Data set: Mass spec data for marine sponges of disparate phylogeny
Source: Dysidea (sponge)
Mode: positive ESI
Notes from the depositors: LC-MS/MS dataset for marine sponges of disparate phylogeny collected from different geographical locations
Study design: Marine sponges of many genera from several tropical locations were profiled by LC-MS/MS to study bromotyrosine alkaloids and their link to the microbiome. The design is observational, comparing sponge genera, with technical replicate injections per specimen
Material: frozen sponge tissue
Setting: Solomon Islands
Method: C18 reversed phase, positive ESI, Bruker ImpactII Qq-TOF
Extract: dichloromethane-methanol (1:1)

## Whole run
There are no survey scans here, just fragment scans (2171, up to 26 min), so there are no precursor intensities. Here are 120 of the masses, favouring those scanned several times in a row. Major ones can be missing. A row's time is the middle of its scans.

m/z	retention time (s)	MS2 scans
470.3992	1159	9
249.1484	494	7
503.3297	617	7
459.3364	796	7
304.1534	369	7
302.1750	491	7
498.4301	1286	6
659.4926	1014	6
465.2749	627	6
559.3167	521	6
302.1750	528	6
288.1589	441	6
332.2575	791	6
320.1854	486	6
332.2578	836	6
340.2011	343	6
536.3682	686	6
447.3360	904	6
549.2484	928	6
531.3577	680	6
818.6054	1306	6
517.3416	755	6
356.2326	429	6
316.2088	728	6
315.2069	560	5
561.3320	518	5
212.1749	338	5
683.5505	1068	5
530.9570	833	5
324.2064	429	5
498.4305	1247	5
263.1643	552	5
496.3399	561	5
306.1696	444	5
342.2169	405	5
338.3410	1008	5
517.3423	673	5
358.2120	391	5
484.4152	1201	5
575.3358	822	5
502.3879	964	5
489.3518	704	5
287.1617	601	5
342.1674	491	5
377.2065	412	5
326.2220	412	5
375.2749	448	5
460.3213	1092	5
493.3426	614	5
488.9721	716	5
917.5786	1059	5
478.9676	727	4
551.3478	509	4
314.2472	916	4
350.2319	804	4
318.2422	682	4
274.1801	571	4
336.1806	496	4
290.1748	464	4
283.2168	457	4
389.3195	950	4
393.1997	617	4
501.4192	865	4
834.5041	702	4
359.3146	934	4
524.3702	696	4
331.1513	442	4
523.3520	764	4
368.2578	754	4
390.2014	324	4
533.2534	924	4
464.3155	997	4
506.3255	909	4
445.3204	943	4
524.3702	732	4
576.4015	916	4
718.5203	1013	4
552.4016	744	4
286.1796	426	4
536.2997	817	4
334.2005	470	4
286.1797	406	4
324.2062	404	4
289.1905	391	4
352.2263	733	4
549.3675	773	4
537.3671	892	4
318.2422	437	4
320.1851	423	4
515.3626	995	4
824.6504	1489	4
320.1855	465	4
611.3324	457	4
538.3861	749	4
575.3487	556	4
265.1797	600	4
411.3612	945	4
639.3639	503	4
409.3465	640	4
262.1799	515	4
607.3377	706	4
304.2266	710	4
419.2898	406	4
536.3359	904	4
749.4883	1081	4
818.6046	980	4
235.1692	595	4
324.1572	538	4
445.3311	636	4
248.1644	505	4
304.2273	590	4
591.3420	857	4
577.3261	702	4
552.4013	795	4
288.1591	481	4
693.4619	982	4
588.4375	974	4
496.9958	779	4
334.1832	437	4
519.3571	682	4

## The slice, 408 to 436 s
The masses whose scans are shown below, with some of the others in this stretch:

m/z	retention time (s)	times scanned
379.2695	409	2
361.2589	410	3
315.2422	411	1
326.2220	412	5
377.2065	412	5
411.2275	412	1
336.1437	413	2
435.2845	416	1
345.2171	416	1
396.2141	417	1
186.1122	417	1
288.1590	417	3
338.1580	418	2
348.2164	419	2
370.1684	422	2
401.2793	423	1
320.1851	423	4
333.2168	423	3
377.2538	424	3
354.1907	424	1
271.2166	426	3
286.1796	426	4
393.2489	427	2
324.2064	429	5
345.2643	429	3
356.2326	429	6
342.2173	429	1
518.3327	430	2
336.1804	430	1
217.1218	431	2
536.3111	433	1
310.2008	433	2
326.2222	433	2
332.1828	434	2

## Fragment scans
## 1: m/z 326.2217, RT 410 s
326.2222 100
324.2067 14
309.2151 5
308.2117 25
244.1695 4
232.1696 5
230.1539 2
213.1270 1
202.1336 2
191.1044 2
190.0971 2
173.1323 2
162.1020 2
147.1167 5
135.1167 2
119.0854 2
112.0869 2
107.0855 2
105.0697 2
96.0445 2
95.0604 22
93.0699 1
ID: Tentative composition C20H28N3O+. Estimated probability 0.81.
Peak assignments:
  93.0699 = C7H9+
  95.0604 = C5H7N2+
  96.0445 = C5H6NO+
  105.0697 = C8H9+
  107.0855 = C8H11+
  112.0869 = C5H10N3+
  119.0854 = C9H11+
  147.1167 = C11H15+ (C9H13N3O lost)
  162.1020 = C9H12N3+ (C11H16O lost)
  173.1323 = C13H17+ (C7H11N3O lost)
  190.0971 = C10H12N3O+ (C10H16 lost)
  202.1336 = C12H16N3+ (C8H12O lost)
  213.1270 = C15H17O+ (C5H11N3 lost)
  230.1539 = C15H20NO+ (C5H8N2 lost)
  232.1696 = C15H22NO+ (C5H6N2 lost)
  244.1695 = C16H22NO+ (C4H6N2 lost)
  308.2117 = C20H26N3+ (H2O lost)
  326.2222 = C20H28N3O+ (precursor)

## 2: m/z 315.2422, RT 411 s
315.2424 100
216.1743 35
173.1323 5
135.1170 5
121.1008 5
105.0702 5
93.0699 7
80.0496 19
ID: Tentative composition C20H31N2O+. Estimated probability 0.61.
Peak assignments:
  80.0496 = C5H6N+
  93.0699 = C7H9+
  105.0702 = C8H9+
  173.1323 = C13H17+ (C7H14N2O lost)
  216.1743 = C15H22N+ (C5H9NO lost)
  315.2424 = C20H31N2O+ (precursor)

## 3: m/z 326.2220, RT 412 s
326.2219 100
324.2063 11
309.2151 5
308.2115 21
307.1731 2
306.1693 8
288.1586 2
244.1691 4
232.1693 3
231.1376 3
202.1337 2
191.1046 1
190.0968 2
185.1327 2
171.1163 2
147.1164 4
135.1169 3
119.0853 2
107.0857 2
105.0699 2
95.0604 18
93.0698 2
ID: Tentative composition C20H28N3O+. Estimated probability 0.81.
Peak assignments:
  93.0698 = C7H9+
  95.0604 = C5H7N2+
  105.0699 = C8H9+
  107.0857 = C8H11+
  119.0853 = C9H11+
  147.1164 = C11H15+ (C9H13N3O lost)
  171.1163 = C13H15+ (C7H13N3O lost)
  185.1327 = C14H17+ (C6H11N3O lost)
  190.0968 = C10H12N3O+ (C10H16 lost)
  202.1337 = C12H16N3+ (C8H12O lost)
  232.1693 = C15H22NO+ (C5H6N2 lost)
  244.1691 = C16H22NO+ (C4H6N2 lost)
  308.2115 = C20H26N3+ (H2O lost)
  326.2219 = C20H28N3O+ (precursor)

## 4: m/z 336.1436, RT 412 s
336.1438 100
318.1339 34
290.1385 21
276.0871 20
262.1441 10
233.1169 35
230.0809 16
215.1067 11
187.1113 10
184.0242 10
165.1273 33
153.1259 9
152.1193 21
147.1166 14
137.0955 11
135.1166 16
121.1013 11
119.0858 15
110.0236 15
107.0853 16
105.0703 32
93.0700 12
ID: Likely formula C17H21NO6 ([M+H]+, ion C17H22NO6+). Estimated probability 0.85.
Peak assignments:
  93.0700 = C7H9+
  105.0703 = C8H9+
  107.0853 = C8H11+
  110.0236 = C5H4NO2+
  119.0858 = C9H11+
  137.0955 = C9H13O+ (C8H9NO5 lost)
  147.1166 = C11H15+ (C6H7NO6 lost)
  165.1273 = C11H17O+ (C6H5NO5 lost)
  184.0242 = C7H6NO5+ (C10H16O lost)
  187.1113 = C13H15O+ (C4H7NO5 lost)
  215.1067 = C14H15O2+ (C3H7NO4 lost)
  230.0809 = C13H12NO3+ (C4H10O3 lost)
  233.1169 = C14H17O3+ (C3H5NO3 lost)
  262.1441 = C15H20NO3+ (C2H2O3 lost)
  276.0871 = C14H14NO5+ (C3H8O lost)
  290.1385 = C16H20NO4+ (CH2O2 lost)
  318.1339 = C17H20NO5+ (H2O lost)
  336.1438 = C17H22NO6+ (precursor)

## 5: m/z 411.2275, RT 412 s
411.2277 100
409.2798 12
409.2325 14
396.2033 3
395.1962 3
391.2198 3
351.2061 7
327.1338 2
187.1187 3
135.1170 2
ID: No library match. No confident formula. Neutral losses: C2H4O2 to 351.2061.

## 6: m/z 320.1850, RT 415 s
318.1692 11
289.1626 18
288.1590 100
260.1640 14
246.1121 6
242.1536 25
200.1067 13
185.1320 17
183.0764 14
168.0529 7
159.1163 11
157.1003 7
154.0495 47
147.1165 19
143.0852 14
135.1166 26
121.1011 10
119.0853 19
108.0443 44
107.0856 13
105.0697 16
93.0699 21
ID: Tentative composition C18H26NO4+. Estimated probability 0.81.
Peak assignments:
  93.0699 = C7H9+
  105.0697 = C8H9+
  107.0856 = C8H11+
  108.0443 = C6H6NO+
  119.0853 = C9H11+
  143.0852 = C11H11+ (C7H15NO4 lost)
  147.1165 = C11H15+ (C7H11NO4 lost)
  154.0495 = C7H8NO3+ (C11H18O lost)
  157.1003 = C12H13+ (C6H13NO4 lost)
  159.1163 = C12H15+ (C6H11NO4 lost)
  185.1320 = C14H17+ (C4H9NO4 lost)
  200.1067 = C13H14NO+ (C5H12O3 lost)
  242.1536 = C16H20NO+ (C2H6O3 lost)
  246.1121 = C14H16NO3+ (C4H10O lost)
  260.1640 = C16H22NO2+ (C2H4O2 lost)
  288.1590 = C17H22NO3+ (CH4O lost)

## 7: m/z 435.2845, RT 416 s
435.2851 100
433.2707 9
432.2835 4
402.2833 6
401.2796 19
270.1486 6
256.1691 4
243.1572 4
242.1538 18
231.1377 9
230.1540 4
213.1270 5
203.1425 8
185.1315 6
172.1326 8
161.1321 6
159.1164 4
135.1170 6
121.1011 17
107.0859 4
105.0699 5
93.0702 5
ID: Tentative composition C24H39N2O5+. Estimated probability 0.55.
Peak assignments:
  93.0702 = C7H9+
  105.0699 = C8H9+
  107.0859 = C8H11+
  159.1164 = C12H15+
  161.1321 = C12H17+
  172.1326 = C9H18NO2+
  185.1315 = C14H17+
  203.1425 = C14H19O+
  213.1270 = C15H17O+
  230.1540 = C15H20NO+
  231.1377 = C15H19O2+
  242.1538 = C16H20NO+ (C8H19NO4 lost)
  256.1691 = C17H22NO+ (C7H17NO4 lost)
  435.2851 = C24H39N2O5+ (precursor)

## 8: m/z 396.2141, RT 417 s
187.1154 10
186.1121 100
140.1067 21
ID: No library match. Formula candidates: C17H35NO7P+ 0.53. Assuming C17H35NO7P+: assigned product ions: 186.1121 C9H16NO3+, 140.1067 C8H14NO+.

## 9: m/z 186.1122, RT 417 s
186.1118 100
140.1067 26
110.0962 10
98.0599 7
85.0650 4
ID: Likely formula C9H15NO3 ([M+H]+, ion C9H16NO3+). Estimated probability 0.96. Class: Carboxylic acids and derivatives.
Structure candidates for C9H15NO3 [M+H]+, most likely first:
  5-oxo-5-pyrrolidin-1-ylpentanoic acid, O=C(O)CCCC(=O)N1CCCC1 (0.10)
  3-(2-methylpropyl)-5-oxopyrrolidine-2-carboxylic acid, CC(C)CC1CC(=O)NC1C(=O)O (0.04)
  none of these (0.86)
Peak assignments:
  85.0650 = C5H9O+ (C4H7NO2 lost)
  98.0599 = C5H8NO+ (C4H8O2 lost)
  110.0962 = C7H12N+ (C2H4O3 lost)
  140.1067 = C8H14NO+ (CH2O2 lost)
  186.1118 = C9H16NO3+ (precursor)

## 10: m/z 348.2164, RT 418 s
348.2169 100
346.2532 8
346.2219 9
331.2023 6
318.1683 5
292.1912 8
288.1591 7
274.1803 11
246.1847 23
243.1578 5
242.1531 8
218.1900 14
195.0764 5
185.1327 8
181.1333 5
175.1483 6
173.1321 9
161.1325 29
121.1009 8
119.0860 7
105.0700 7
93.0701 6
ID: Composition C20H30NO4+; not identified further. Estimated probability 0.99.
Peak assignments:
  93.0701 = C7H9+
  105.0700 = C8H9+
  119.0860 = C9H11+
  161.1325 = C12H17+ (C8H13NO4 lost)
  173.1321 = C13H17+ (C7H13NO4 lost)
  175.1483 = C13H19+ (C7H11NO4 lost)
  185.1327 = C14H17+ (C6H13NO4 lost)
  218.1900 = C15H24N+ (C5H6O4 lost)
  242.1531 = C16H20NO+ (C4H10O3 lost)
  246.1847 = C16H24NO+ (C4H6O3 lost)
  274.1803 = C17H24NO2+ (C3H6O2 lost)
  288.1591 = C17H22NO3+ (C3H8O lost)
  292.1912 = C17H26NO3+ (C3H4O lost)
  348.2169 = C20H30NO4+ (precursor)

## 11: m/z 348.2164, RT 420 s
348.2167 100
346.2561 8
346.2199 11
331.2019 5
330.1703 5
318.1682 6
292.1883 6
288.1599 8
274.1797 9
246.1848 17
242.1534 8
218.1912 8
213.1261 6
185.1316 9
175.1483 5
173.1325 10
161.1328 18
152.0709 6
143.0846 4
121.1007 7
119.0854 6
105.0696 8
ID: Composition C20H30NO4+; not identified further. Estimated probability 0.99.
Peak assignments:
  105.0696 = C8H9+
  119.0854 = C9H11+
  143.0846 = C11H11+
  152.0709 = C8H10NO2+ (C12H20O2 lost)
  161.1328 = C12H17+ (C8H13NO4 lost)
  173.1325 = C13H17+ (C7H13NO4 lost)
  175.1483 = C13H19+ (C7H11NO4 lost)
  185.1316 = C14H17+ (C6H13NO4 lost)
  218.1912 = C15H24N+ (C5H6O4 lost)
  242.1534 = C16H20NO+ (C4H10O3 lost)
  246.1848 = C16H24NO+ (C4H6O3 lost)
  274.1797 = C17H24NO2+ (C3H6O2 lost)
  288.1599 = C17H22NO3+ (C3H8O lost)
  348.2167 = C20H30NO4+ (precursor)

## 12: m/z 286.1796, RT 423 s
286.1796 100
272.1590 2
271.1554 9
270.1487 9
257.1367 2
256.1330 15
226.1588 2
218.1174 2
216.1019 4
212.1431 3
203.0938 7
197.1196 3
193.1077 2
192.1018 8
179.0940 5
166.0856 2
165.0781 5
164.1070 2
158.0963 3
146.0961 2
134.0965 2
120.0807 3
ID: Composition C18H24NO2+; not identified further. Estimated probability 0.94.
Peak assignments:
  120.0807 = C8H10N+ (C10H14O2 lost)
  134.0965 = C9H12N+ (C9H12O2 lost)
  146.0961 = C10H12N+ (C8H12O2 lost)
  158.0963 = C11H12N+ (C7H12O2 lost)
  164.1070 = C10H14NO+ (C8H10O lost)
  165.0781 = C9H11NO2+•
  166.0856 = C9H12NO2+ (C9H12 lost)
  179.0940 = C10H13NO2+•
  192.1018 = C11H14NO2+ (C7H10 lost)
  197.1196 = C14H15N+•
  203.0938 = C12H13NO2+•
  212.1431 = C15H18N+ (C3H6O2 lost)
  216.1019 = C13H14NO2+ (C5H10 lost)
  218.1174 = C13H16NO2+ (C5H8 lost)
  226.1588 = C16H20N+ (C2H4O2 lost)
  256.1330 = C16H18NO2+ (C2H6 lost)
  270.1487 = C17H20NO2+ (CH4 lost)
  286.1796 = C18H24NO2+ (precursor)

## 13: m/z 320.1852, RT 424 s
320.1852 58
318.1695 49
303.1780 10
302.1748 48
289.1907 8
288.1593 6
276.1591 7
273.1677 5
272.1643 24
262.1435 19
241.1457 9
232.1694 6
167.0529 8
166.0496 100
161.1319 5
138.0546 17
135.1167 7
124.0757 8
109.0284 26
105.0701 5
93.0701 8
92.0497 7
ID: Likely formula C18H25NO4 ([M+H]+, ion C18H26NO4+). Estimated probability 0.83.
Peak assignments:
  92.0497 = C6H6N+
  93.0701 = C7H9+
  105.0701 = C8H9+
  109.0284 = C6H5O2+
  124.0757 = C7H10NO+ (C11H16O3 lost)
  138.0546 = C7H8NO2+ (C11H18O2 lost)
  161.1319 = C12H17+ (C6H9NO4 lost)
  166.0496 = C8H8NO3+ (C10H18O lost)
  232.1694 = C15H22NO+ (C3H4O3 lost)
  262.1435 = C15H20NO3+ (C3H6O lost)
  272.1643 = C17H22NO2+ (CH4O2 lost)
  276.1591 = C16H22NO3+ (C2H4O lost)
  288.1593 = C17H22NO3+ (CH4O lost)
  302.1748 = C18H24NO3+ (H2O lost)
  320.1852 = C18H26NO4+ (precursor)

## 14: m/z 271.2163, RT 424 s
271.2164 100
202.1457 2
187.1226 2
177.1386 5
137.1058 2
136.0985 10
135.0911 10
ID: Likely formula C18H26N2 ([M+H]+, ion C18H27N2+). Estimated probability 0.96.
Peak assignments:
  135.0911 = C8H11N2+ (C10H16 lost)
  136.0985 = C8H12N2+•
  177.1386 = C11H17N2+ (C7H10 lost)
  187.1226 = C12H15N2+ (C6H12 lost)
  202.1457 = C13H18N2+•
  271.2164 = C18H27N2+ (precursor)

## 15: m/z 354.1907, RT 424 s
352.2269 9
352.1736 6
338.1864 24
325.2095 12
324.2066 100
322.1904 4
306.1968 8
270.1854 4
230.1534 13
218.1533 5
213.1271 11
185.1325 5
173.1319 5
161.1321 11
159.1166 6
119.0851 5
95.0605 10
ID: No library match. No confident formula. Low-mass fragments fit 173.1319 C13H17+, 161.1321 C12H17+, 159.1166 C12H15+, 95.0605 C5H7N2+.

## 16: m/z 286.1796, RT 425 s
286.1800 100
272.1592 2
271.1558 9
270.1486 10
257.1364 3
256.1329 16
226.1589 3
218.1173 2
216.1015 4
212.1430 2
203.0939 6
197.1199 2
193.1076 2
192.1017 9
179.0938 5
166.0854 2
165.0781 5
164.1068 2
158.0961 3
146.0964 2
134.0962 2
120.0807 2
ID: Composition C18H24NO2+; not identified further. Estimated probability 0.94.
Peak assignments:
  120.0807 = C8H10N+ (C10H14O2 lost)
  134.0962 = C9H12N+ (C9H12O2 lost)
  146.0964 = C10H12N+ (C8H12O2 lost)
  158.0961 = C11H12N+ (C7H12O2 lost)
  164.1068 = C10H14NO+ (C8H10O lost)
  165.0781 = C9H11NO2+•
  166.0854 = C9H12NO2+ (C9H12 lost)
  179.0938 = C10H13NO2+•
  192.1017 = C11H14NO2+ (C7H10 lost)
  203.0939 = C12H13NO2+•
  212.1430 = C15H18N+ (C3H6O2 lost)
  216.1015 = C13H14NO2+ (C5H10 lost)
  218.1173 = C13H16NO2+ (C5H8 lost)
  226.1589 = C16H20N+ (C2H4O2 lost)
  256.1329 = C16H18NO2+ (C2H6 lost)
  270.1486 = C17H20NO2+ (CH4 lost)
  271.1558 = C17H21NO2+•
  286.1800 = C18H24NO2+ (precursor)

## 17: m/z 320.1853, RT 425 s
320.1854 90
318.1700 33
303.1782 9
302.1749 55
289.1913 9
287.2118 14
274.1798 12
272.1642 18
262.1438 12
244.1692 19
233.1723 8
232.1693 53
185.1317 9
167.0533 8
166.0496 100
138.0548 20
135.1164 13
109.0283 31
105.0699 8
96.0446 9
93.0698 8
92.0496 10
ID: Likely formula C18H25NO4 ([M+H]+, ion C18H26NO4+). Estimated probability 0.82.
Peak assignments:
  92.0496 = C6H6N+
  93.0698 = C7H9+
  96.0446 = C5H6NO+
  105.0699 = C8H9+
  109.0283 = C6H5O2+
  138.0548 = C7H8NO2+ (C11H18O2 lost)
  166.0496 = C8H8NO3+ (C10H18O lost)
  185.1317 = C14H17+ (C4H9NO4 lost)
  232.1693 = C15H22NO+ (C3H4O3 lost)
  244.1692 = C16H22NO+ (C2H4O3 lost)
  262.1438 = C15H20NO3+ (C3H6O lost)
  272.1642 = C17H22NO2+ (CH4O2 lost)
  274.1798 = C17H24NO2+ (CH2O2 lost)
  302.1749 = C18H24NO3+ (H2O lost)
  320.1854 = C18H26NO4+ (precursor)

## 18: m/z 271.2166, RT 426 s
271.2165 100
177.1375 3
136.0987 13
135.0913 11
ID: Likely formula C18H26N2 ([M+H]+, ion C18H27N2+). Estimated probability 0.96.
Peak assignments:
  135.0913 = C8H11N2+ (C10H16 lost)
  136.0987 = C8H12N2+•
  271.2165 = C18H27N2+ (precursor)

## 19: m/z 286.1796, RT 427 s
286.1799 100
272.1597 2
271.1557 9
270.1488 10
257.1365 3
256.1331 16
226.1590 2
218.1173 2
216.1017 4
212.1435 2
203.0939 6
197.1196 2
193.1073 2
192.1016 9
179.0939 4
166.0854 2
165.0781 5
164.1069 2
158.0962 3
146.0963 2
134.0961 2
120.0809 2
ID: Composition C18H24NO2+; not identified further. Estimated probability 0.94.
Peak assignments:
  120.0809 = C8H10N+ (C10H14O2 lost)
  134.0961 = C9H12N+ (C9H12O2 lost)
  146.0963 = C10H12N+ (C8H12O2 lost)
  158.0962 = C11H12N+ (C7H12O2 lost)
  164.1069 = C10H14NO+ (C8H10O lost)
  165.0781 = C9H11NO2+•
  166.0854 = C9H12NO2+ (C9H12 lost)
  179.0939 = C10H13NO2+•
  192.1016 = C11H14NO2+ (C7H10 lost)
  197.1196 = C14H15N+•
  203.0939 = C12H13NO2+•
  212.1435 = C15H18N+ (C3H6O2 lost)
  216.1017 = C13H14NO2+ (C5H10 lost)
  218.1173 = C13H16NO2+ (C5H8 lost)
  226.1590 = C16H20N+ (C2H4O2 lost)
  256.1331 = C16H18NO2+ (C2H6 lost)
  270.1488 = C17H20NO2+ (CH4 lost)
  271.1557 = C17H21NO2+•
  286.1799 = C18H24NO2+ (precursor)

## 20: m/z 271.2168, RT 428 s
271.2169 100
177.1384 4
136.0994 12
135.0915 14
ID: Likely formula C18H26N2 ([M+H]+, ion C18H27N2+). Estimated probability 0.96.
Peak assignments:
  135.0915 = C8H11N2+ (C10H16 lost)
  136.0994 = C8H12N2+•
  177.1384 = C11H17N2+ (C7H10 lost)
  271.2169 = C18H27N2+ (precursor)

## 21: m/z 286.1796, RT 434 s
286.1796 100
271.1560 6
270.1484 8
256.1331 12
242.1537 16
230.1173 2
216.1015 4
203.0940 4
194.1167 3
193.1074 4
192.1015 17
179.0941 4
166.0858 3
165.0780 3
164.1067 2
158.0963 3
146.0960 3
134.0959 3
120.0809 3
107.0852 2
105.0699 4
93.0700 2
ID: Composition C18H24NO2+; not identified further. Estimated probability 0.94.
Peak assignments:
  93.0700 = C7H9+ (C11H15NO2 lost)
  105.0699 = C8H9+ (C10H15NO2 lost)
  107.0852 = C8H11+ (C10H13NO2 lost)
  120.0809 = C8H10N+ (C10H14O2 lost)
  134.0959 = C9H12N+ (C9H12O2 lost)
  146.0960 = C10H12N+ (C8H12O2 lost)
  158.0963 = C11H12N+ (C7H12O2 lost)
  164.1067 = C10H14NO+ (C8H10O lost)
  165.0780 = C9H11NO2+•
  166.0858 = C9H12NO2+ (C9H12 lost)
  179.0941 = C10H13NO2+•
  192.1015 = C11H14NO2+ (C7H10 lost)
  194.1167 = C11H16NO2+ (C7H8 lost)
  203.0940 = C12H13NO2+•
  216.1015 = C13H14NO2+ (C5H10 lost)
  230.1173 = C14H16NO2+ (C4H8 lost)
  242.1537 = C16H20NO+ (C2H4O lost)
  256.1331 = C16H18NO2+ (C2H6 lost)
  270.1484 = C17H20NO2+ (CH4 lost)
  271.1560 = C17H21NO2+•
  286.1796 = C18H24NO2+ (precursor)

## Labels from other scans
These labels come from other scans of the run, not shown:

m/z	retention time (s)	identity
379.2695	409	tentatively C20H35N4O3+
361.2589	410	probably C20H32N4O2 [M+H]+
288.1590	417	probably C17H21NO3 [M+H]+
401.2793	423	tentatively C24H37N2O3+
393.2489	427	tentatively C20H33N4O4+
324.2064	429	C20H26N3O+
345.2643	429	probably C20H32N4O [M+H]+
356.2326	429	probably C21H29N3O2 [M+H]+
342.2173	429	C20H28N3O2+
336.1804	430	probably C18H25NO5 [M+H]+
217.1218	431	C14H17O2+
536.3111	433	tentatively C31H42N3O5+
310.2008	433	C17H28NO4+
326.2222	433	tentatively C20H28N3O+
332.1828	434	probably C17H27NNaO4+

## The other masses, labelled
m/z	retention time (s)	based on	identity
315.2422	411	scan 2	tentatively C20H31N2O+
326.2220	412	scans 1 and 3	tentatively C20H28N3O+
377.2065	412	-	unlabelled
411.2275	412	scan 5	unlabelled
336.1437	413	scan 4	probably C17H21NO6 [M+H]+
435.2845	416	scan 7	tentatively C24H39N2O5+
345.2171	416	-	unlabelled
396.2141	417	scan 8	unlabelled
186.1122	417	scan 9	probably C9H15NO3 [M+H]+
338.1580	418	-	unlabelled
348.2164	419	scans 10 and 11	C20H30NO4+
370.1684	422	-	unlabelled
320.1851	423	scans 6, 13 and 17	probably C18H25NO4 [M+H]+
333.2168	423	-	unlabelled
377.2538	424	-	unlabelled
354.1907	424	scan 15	unlabelled
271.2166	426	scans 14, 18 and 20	probably C18H26N2 [M+H]+
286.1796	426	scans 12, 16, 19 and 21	C18H24NO2+
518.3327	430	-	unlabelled